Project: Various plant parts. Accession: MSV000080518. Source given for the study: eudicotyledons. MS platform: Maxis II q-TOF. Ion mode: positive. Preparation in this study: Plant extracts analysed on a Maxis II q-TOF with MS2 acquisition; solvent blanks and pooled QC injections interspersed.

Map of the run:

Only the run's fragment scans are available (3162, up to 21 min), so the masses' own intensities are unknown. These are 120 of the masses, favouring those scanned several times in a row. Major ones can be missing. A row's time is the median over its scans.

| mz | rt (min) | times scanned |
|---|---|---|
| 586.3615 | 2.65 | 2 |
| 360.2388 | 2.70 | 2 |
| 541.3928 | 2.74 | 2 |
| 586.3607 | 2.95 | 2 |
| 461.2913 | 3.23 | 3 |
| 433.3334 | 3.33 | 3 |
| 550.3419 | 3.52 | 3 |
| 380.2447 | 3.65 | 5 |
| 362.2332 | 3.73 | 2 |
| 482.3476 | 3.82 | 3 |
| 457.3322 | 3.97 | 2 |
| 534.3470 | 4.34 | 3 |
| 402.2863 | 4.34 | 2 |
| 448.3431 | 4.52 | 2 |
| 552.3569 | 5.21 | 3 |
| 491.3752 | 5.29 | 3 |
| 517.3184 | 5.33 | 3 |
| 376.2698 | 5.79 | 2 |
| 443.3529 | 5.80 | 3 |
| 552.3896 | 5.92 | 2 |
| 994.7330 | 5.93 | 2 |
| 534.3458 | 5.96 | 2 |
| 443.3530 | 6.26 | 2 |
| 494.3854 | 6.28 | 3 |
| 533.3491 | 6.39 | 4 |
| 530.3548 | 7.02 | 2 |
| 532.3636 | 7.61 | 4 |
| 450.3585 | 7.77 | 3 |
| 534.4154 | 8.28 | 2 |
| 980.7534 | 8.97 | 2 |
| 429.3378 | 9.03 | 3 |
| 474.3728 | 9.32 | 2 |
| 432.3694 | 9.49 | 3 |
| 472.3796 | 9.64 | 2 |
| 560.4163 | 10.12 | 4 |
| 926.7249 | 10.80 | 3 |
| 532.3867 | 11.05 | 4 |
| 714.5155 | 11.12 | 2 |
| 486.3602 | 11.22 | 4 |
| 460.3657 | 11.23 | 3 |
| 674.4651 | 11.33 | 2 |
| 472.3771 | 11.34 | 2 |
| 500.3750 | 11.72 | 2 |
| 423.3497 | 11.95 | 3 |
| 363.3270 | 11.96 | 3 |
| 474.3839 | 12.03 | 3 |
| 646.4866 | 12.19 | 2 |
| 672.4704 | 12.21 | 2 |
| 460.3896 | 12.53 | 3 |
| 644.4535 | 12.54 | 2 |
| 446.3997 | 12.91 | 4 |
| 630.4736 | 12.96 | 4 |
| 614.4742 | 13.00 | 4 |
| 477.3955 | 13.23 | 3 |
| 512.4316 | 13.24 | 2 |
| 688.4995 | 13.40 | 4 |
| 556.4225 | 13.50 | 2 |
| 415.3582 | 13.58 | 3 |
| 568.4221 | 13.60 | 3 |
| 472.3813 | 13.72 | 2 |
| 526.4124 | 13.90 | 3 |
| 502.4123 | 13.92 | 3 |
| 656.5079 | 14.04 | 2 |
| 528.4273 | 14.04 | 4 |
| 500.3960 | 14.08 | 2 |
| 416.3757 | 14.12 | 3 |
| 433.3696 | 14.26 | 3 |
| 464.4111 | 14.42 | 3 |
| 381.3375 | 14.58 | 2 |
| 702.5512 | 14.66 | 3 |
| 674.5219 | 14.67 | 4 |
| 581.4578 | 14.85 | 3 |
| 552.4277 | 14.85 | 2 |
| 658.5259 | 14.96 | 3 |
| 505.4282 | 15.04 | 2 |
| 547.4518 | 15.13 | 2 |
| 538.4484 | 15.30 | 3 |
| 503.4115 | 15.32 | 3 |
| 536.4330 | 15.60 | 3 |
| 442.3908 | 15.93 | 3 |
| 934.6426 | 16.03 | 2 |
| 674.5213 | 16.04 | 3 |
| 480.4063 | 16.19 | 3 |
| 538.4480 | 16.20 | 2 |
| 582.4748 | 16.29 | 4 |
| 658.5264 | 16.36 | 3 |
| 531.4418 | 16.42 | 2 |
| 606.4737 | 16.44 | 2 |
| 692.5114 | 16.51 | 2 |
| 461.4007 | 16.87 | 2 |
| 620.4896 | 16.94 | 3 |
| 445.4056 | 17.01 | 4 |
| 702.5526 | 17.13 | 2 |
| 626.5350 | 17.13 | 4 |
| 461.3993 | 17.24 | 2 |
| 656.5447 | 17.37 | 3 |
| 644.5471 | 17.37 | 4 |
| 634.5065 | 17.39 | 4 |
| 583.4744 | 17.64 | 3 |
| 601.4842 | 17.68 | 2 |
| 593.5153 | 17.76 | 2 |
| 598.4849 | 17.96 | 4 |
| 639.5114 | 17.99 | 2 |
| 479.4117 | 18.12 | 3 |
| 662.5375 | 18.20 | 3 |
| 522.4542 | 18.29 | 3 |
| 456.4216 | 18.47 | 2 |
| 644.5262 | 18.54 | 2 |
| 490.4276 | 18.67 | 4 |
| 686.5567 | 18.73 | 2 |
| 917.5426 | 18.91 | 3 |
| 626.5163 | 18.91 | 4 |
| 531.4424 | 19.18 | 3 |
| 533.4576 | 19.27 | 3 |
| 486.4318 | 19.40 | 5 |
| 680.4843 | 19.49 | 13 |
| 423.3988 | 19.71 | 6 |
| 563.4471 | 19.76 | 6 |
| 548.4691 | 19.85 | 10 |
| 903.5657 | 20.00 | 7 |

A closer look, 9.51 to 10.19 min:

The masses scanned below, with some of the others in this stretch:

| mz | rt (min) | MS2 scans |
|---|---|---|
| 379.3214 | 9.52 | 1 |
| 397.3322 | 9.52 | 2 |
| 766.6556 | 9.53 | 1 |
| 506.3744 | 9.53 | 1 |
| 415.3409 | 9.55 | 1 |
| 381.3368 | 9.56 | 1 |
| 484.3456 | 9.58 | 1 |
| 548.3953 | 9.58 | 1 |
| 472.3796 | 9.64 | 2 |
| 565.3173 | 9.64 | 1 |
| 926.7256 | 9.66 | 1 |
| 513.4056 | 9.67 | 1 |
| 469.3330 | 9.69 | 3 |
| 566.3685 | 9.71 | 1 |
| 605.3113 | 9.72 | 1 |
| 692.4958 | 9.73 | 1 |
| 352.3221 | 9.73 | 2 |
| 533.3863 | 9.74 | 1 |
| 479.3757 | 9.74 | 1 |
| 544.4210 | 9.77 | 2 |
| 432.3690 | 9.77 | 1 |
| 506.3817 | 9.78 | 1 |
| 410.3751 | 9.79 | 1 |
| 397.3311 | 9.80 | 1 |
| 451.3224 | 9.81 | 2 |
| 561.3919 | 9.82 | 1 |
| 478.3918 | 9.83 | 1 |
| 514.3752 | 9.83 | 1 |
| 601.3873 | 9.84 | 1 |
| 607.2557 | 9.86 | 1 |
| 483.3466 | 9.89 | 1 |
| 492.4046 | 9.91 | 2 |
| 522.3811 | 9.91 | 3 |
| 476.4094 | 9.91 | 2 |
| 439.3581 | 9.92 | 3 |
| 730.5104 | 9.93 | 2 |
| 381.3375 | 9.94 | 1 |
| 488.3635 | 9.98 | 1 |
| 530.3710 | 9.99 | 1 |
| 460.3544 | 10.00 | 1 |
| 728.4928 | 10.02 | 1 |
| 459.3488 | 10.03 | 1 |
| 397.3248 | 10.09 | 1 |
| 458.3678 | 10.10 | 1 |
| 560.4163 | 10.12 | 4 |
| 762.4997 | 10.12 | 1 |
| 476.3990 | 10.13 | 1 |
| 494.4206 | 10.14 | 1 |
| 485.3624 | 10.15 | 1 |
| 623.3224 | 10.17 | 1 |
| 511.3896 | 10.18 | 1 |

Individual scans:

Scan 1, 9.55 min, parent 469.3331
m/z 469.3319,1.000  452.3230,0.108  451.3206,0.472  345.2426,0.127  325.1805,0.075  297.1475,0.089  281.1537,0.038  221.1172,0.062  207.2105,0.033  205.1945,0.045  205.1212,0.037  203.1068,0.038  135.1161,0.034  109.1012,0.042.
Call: Composition C30H45O4+; not identified further.
Peak assignments: 109.1012 = C8H13+ | 203.1068 = C13H15O2+ | 205.1945 = C15H25+ | 207.2105 = C15H27+ | 221.1172 = C13H17O3+ | 281.1537 = C19H21O2+ | 325.1805 = C21H25O3+ | 345.2426 = C22H33O3+ | 451.3206 = C30H43O3+ (H2O lost) | 469.3319 = C30H45O4+ precursor

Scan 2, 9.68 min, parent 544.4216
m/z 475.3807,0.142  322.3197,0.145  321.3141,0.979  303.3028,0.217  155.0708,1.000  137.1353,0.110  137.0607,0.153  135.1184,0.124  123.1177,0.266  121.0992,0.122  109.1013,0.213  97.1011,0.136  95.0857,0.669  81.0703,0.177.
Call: By mass alone: 109.1013 C8H13+, 97.1011 C7H13+, 95.0857 C7H11+, 81.0703 C6H9+.

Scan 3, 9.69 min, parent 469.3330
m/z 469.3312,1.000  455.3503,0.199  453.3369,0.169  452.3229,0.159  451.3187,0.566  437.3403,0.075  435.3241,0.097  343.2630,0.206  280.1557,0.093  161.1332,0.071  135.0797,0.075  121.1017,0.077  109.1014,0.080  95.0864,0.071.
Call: Composition C30H45O4+; not identified further.

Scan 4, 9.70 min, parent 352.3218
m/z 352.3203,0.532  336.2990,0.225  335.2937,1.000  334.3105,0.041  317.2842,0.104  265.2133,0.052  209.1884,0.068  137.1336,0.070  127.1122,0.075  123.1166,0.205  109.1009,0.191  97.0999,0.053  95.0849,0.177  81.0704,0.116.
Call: Composition C22H42NO2+; not identified further.
Peak assignments: 81.0704 = C6H9+ | 95.0849 = C7H11+ | 109.1009 = C8H13+ | 127.1122 = C8H15O+ | 137.1336 = C10H17+ | 317.2842 = C22H37O+ (H2O + NH3 lost) | 334.3105 = C22H40NO+ (H2O lost) | 335.2937 = C22H39O2+ (NH3 lost) | 352.3203 = C22H42NO2+ precursor

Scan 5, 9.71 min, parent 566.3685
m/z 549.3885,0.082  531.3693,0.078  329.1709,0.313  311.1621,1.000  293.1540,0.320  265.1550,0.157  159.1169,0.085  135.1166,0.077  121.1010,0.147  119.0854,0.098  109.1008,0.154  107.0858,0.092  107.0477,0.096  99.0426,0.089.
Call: By mass alone: 119.0854 C9H11+, 107.0858 C8H11+.

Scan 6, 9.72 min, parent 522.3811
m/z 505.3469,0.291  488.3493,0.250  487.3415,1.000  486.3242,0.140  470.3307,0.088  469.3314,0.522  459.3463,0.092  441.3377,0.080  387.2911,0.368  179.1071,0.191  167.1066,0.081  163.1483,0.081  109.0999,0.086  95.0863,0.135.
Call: Tentative composition C30H52NO6+.
Peak assignments: 95.0863 = C7H11+ | 167.1066 = C10H15O2+ | 179.1071 = C11H15O2+ | 387.2911 = C25H39O3+ | 441.3377 = C29H45O3+ | 459.3463 = C29H47O4+ (CH5NO2 lost) | 469.3314 = C30H45O4+ (2 H2O + NH3 lost) | 470.3307 = C29H44NO4+ | 487.3415 = C30H47O5+ (H2O + NH3 lost) | 488.3493 = C30H48O5+•

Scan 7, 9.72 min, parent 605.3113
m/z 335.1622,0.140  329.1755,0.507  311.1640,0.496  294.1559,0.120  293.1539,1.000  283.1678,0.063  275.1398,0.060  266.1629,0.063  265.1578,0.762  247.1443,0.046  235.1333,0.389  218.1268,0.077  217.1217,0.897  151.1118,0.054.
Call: C34H46NaO8+; most likely C34H46O8 as [M+Na]+. No structure assigned. Another ion of the same compound would help confirm this.
Peak assignments: 151.1118 = C10H15O+ | 235.1333 = C14H19O3+ | 265.1578 = C17H22NaO+ | 283.1678 = C17H24NaO2+ | 335.1622 = C20H24NaO3+

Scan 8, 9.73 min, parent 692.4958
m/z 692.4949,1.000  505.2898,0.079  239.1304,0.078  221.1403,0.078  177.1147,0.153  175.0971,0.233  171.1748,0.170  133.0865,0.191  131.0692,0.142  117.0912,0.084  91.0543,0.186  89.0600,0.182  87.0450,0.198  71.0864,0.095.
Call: Tentative composition C36H70NO11+.
Peak assignments: 71.0864 = C5H11+ | 87.0450 = C4H7O2+ | 89.0600 = C4H9O2+ | 91.0543 = C7H7+ | 117.0912 = C6H13O2+ | 171.1748 = C11H23O+ | 175.0971 = C8H15O4+ | 177.1147 = C11H15NO+• | 221.1403 = C10H21O5+ | 239.1304 = C13H19O4+ | 505.2898 = C24H43NO10+• | 692.4949 = C36H70NO11+ precursor

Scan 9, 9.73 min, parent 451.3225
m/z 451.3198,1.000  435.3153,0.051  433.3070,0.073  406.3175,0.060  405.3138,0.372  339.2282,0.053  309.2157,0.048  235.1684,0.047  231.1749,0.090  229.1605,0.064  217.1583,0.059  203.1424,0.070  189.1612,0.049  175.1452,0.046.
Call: Tentative composition C30H43O3+. A better scan would help confirm this.

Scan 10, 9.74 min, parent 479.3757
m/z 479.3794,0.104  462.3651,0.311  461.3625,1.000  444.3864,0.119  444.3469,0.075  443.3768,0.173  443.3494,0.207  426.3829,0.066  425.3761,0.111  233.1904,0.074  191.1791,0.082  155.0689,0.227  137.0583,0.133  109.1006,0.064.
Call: C29H51O5+; most likely C29H50O5 as [M+H]+. No structure assigned.

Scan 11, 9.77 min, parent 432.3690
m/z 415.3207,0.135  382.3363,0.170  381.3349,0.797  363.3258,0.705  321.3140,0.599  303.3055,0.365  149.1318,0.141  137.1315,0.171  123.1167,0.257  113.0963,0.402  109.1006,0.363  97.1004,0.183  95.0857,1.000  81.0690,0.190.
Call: C24H50NO5+; most likely C24H46O5 as [M+NH4]+. No structure assigned.

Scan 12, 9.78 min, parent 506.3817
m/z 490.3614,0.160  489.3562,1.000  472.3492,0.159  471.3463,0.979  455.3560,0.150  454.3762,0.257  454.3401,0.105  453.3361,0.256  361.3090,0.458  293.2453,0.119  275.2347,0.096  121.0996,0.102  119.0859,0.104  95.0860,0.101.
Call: Tentative composition C30H52NO5+.
Peak assignments: 95.0860 = C7H11+ | 119.0859 = C9H11+ | 453.3361 = C30H45O3+ (2 H2O + NH3 lost) | 471.3463 = C30H47O4+ (H2O + NH3 lost) | 489.3562 = C30H49O5+ (NH3 lost)

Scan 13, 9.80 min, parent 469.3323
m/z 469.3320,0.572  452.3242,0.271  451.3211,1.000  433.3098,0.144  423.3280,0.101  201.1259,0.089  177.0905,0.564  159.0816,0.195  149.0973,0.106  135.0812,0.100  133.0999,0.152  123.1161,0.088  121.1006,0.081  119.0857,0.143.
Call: Composition C30H45O4+; not identified further.
Peak assignments: 119.0857 = C9H11+ | 135.0812 = C9H11O+ | 149.0973 = C10H13O+ | 159.0816 = C11H11O+ | 423.3280 = C29H43O2+ (CH2O2 lost) | 433.3098 = C30H41O2+ (2 H2O lost) | 451.3211 = C30H43O3+ (H2O lost) | 469.3320 = C30H45O4+ precursor

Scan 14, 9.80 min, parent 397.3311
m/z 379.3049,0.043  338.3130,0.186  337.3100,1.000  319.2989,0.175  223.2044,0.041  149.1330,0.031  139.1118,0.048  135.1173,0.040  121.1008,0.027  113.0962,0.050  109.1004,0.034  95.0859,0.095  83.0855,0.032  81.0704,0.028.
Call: C24H45O4+; most likely C24H44O4 as [M+H]+. No structure assigned.
Peak assignments: 95.0859 = C7H11+ | 113.0962 = C7H13O+ | 139.1118 = C9H15O+ | 319.2989 = C22H39O+ (C2H6O3 lost) | 337.3100 = C22H41O2+ (C2H4O2 lost)

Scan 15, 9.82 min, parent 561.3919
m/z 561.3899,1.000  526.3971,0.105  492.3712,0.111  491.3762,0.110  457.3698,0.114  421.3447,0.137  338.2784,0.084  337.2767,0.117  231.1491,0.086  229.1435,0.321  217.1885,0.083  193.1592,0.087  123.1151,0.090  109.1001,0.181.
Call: No annotation.

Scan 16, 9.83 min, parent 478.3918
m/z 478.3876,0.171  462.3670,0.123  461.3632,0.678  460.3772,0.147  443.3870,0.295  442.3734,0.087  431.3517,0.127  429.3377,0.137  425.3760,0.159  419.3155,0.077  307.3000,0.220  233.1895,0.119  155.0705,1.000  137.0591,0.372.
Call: C29H52NO4+; most likely C29H48O4 as [M+NH4]+. No structure assigned.
Peak assignments: 155.0705 = C8H11O3+ | 233.1895 = C16H25O+ | 307.3000 = C21H39O+ | 419.3155 = C26H43O4+ (C3H9N lost) | 429.3377 = C28H45O3+ | 431.3517 = C28H47O3+ (CH5NO lost) | 461.3632 = C29H49O4+ (NH3 lost) | 478.3876 = C29H52NO4+ precursor

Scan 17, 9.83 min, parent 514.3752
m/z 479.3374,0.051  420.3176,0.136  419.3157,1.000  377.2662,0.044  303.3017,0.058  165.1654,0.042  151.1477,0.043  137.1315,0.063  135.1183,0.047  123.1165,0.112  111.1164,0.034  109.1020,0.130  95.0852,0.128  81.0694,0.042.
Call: Tentative composition C28H52NO7+.
Peak assignments: 81.0694 = C6H9+ | 95.0852 = C7H11+ | 109.1020 = C8H13+ | 151.1477 = C11H19+ | 165.1654 = C12H21+ | 419.3157 = C26H43O4+ | 479.3374 = C28H47O6+ (H2O + NH3 lost)

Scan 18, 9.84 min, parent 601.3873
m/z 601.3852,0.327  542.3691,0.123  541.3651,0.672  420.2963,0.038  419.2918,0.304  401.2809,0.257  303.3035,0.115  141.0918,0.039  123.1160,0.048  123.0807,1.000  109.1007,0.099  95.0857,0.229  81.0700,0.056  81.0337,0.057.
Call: Losses from the precursor: C2H4O2 to 541.3651. By mass alone: 95.0857 C7H11+, 81.0700 C6H9+.

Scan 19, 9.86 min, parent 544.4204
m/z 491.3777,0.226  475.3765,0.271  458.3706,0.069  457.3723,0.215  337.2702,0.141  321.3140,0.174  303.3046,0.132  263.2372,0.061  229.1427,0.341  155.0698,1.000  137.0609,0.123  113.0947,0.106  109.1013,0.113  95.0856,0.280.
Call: By mass alone: 109.1013 C8H13+, 95.0856 C7H11+.

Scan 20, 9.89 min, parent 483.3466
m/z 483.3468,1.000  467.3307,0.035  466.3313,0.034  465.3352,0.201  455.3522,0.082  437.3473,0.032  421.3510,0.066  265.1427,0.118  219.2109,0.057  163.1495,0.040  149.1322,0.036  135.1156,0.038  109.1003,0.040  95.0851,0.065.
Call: Tentative composition C31H47O4+. A better scan would help confirm this.
Peak assignments: 95.0851 = C7H11+ | 219.2109 = C16H27+ | 265.1427 = C15H21O4+ | 421.3510 = C30H45O+ (CH2O3 lost) | 455.3522 = C30H47O3+ (CO lost) | 465.3352 = C31H45O3+ (H2O lost) | 483.3468 = C31H47O4+ precursor

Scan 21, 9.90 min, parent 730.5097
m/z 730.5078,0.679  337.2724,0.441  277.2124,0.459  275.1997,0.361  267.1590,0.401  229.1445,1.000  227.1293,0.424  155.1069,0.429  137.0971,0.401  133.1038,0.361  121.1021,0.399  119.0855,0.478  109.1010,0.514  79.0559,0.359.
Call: By mass alone: 137.0971 C9H13O+, 119.0855 C9H11+, 109.1010 C8H13+.

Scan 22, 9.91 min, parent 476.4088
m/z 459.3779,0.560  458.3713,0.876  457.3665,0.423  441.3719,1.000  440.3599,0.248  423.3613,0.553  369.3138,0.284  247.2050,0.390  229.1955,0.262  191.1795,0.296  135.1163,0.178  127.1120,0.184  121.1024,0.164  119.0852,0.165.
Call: C30H54NO3+; most likely C30H50O3 as [M+NH4]+. No structure assigned.
Peak assignments: 119.0852 = C9H11+ | 127.1120 = C8H15O+ | 191.1795 = C14H23+ | 229.1955 = C17H25+ | 247.2050 = C17H27O+ | 423.3613 = C30H47O+ (2 H2O + NH3 lost) | 441.3719 = C30H49O2+ (H2O + NH3 lost)

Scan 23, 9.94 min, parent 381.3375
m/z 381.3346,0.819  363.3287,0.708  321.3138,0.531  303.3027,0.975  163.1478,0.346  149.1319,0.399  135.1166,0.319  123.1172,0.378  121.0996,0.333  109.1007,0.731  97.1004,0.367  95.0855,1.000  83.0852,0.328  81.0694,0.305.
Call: Losses from the precursor: H2O to 363.3287. By mass alone: 95.0855 C7H11+, 83.0852 C6H11+.

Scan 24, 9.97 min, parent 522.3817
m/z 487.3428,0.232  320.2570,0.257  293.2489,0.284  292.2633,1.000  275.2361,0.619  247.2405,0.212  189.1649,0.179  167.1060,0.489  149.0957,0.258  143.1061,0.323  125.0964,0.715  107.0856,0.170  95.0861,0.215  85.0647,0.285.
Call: C30H52NO6+; most likely C30H51NO6 as [M+H]+. No structure assigned. A better scan would help confirm this.
Peak assignments: 85.0647 = C5H9O+ | 95.0861 = C7H11+ | 107.0856 = C8H11+ | 125.0964 = C8H13O+ | 149.0957 = C10H13O+ | 189.1649 = C14H21+ | 292.2633 = C19H34NO+ | 293.2489 = C19H33O2+ | 487.3428 = C30H47O5+ (H2O + NH3 lost)

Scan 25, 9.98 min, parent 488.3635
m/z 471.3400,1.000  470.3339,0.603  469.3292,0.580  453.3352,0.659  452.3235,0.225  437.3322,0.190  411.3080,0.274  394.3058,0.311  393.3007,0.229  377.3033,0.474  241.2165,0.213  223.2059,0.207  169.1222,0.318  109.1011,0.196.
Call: Losses from the precursor: NH3 to 471.3400. By mass alone: 109.1011 C8H13+.

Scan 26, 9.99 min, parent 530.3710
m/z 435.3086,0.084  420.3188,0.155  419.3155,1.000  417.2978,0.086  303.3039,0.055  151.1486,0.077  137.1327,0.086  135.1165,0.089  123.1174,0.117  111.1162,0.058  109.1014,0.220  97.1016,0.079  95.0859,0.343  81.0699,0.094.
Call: By mass alone: 151.1486 C11H19+, 137.1327 C10H17+, 111.1162 C8H15+, 109.1014 C8H13+, 97.1016 C7H13+, 95.0859 C7H11+, 81.0699 C6H9+.

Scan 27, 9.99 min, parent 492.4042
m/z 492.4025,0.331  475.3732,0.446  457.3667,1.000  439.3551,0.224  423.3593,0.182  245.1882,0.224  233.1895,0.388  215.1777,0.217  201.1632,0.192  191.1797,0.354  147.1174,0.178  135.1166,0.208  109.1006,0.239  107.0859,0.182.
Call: C30H54NO4+; most likely C30H50O4 as [M+NH4]+. No structure assigned.
Peak assignments: 107.0859 = C8H11+ | 109.1006 = C8H13+ | 191.1797 = C14H23+ | 201.1632 = C15H21+ | 233.1895 = C16H25O+ | 457.3667 = C30H49O3+ (H2O + NH3 lost) | 492.4025 = C30H54NO4+ precursor

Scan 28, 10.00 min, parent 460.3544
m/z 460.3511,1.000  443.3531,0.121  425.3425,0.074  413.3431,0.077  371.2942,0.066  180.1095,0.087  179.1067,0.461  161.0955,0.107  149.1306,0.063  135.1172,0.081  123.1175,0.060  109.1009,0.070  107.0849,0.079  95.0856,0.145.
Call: By mass alone: 109.1009 C8H13+, 95.0856 C7H11+. Ranked ion formulas (unconfirmed): C27H46N3O3+, score 0.23; C25H51NO4P+, score 0.21.

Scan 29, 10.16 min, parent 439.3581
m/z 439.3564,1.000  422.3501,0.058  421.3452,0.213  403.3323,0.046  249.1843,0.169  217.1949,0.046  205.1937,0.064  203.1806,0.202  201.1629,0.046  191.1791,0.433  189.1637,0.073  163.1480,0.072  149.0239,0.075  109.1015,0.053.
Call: Composition C30H47O2+; not identified further. Class: Prenol lipids.
Peak assignments: 109.1015 = C8H13+ | 189.1637 = C14H21+ | 191.1791 = C14H23+ | 203.1806 = C15H23+ | 217.1949 = C16H25+ | 249.1843 = C16H25O2+ | 439.3564 = C30H47O2+ precursor

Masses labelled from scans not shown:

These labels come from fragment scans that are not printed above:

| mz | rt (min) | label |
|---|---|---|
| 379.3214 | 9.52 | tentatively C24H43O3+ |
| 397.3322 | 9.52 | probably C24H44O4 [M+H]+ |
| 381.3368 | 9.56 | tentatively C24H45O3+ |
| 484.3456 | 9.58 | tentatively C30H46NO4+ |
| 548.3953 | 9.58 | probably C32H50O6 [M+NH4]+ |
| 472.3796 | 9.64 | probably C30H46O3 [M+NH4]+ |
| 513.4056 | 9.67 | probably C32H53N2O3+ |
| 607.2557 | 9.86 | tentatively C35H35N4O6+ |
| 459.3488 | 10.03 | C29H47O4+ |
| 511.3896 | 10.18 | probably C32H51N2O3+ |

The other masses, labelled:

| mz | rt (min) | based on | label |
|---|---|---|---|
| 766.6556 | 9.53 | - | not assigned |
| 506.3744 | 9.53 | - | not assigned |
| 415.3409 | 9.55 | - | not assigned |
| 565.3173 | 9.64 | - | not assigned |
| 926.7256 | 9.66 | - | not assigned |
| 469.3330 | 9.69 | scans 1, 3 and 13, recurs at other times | C30H45O4+ (perhaps background, or a peak's tail) |
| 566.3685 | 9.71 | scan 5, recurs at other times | not assigned (perhaps background, or a peak's tail) |
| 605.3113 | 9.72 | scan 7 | probably C34H46O8 [M+Na]+ |
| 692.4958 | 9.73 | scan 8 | tentatively C36H70NO11+ |
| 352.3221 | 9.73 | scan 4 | C22H42NO2+ |
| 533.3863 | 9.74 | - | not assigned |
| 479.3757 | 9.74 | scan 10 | probably C29H50O5 [M+H]+ |
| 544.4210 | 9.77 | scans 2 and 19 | not assigned |
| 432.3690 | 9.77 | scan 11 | probably C24H46O5 [M+NH4]+ |
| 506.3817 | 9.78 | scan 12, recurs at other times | tentatively C30H52NO5+ (perhaps background, or a peak's tail) |
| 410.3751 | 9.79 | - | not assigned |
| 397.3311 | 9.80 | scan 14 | probably C24H44O4 [M+H]+ |
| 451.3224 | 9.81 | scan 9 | tentatively C30H43O3+ |
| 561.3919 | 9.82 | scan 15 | not assigned |
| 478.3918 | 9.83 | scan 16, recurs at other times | probably C29H48O4 [M+NH4]+ (perhaps background, or a peak's tail) |
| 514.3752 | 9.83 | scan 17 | tentatively C28H52NO7+ |
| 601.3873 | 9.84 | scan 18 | not assigned |
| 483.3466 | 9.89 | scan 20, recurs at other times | tentatively C31H47O4+ (perhaps background, or a peak's tail) |
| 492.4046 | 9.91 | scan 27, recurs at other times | probably C30H50O4 [M+NH4]+ (perhaps background, or a peak's tail) |
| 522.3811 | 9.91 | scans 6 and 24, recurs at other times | probably C30H51NO6 [M+H]+ (perhaps background, or a peak's tail) |
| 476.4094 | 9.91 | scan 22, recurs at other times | probably C30H50O3 [M+NH4]+ (perhaps background, or a peak's tail) |
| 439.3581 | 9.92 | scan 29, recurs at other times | C30H47O2+ (perhaps background, or a peak's tail) |
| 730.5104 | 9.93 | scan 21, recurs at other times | not assigned (perhaps background, or a peak's tail) |
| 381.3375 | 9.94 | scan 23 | not assigned |
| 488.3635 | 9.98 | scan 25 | not assigned |
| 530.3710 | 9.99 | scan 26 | not assigned |
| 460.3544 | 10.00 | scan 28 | not assigned |
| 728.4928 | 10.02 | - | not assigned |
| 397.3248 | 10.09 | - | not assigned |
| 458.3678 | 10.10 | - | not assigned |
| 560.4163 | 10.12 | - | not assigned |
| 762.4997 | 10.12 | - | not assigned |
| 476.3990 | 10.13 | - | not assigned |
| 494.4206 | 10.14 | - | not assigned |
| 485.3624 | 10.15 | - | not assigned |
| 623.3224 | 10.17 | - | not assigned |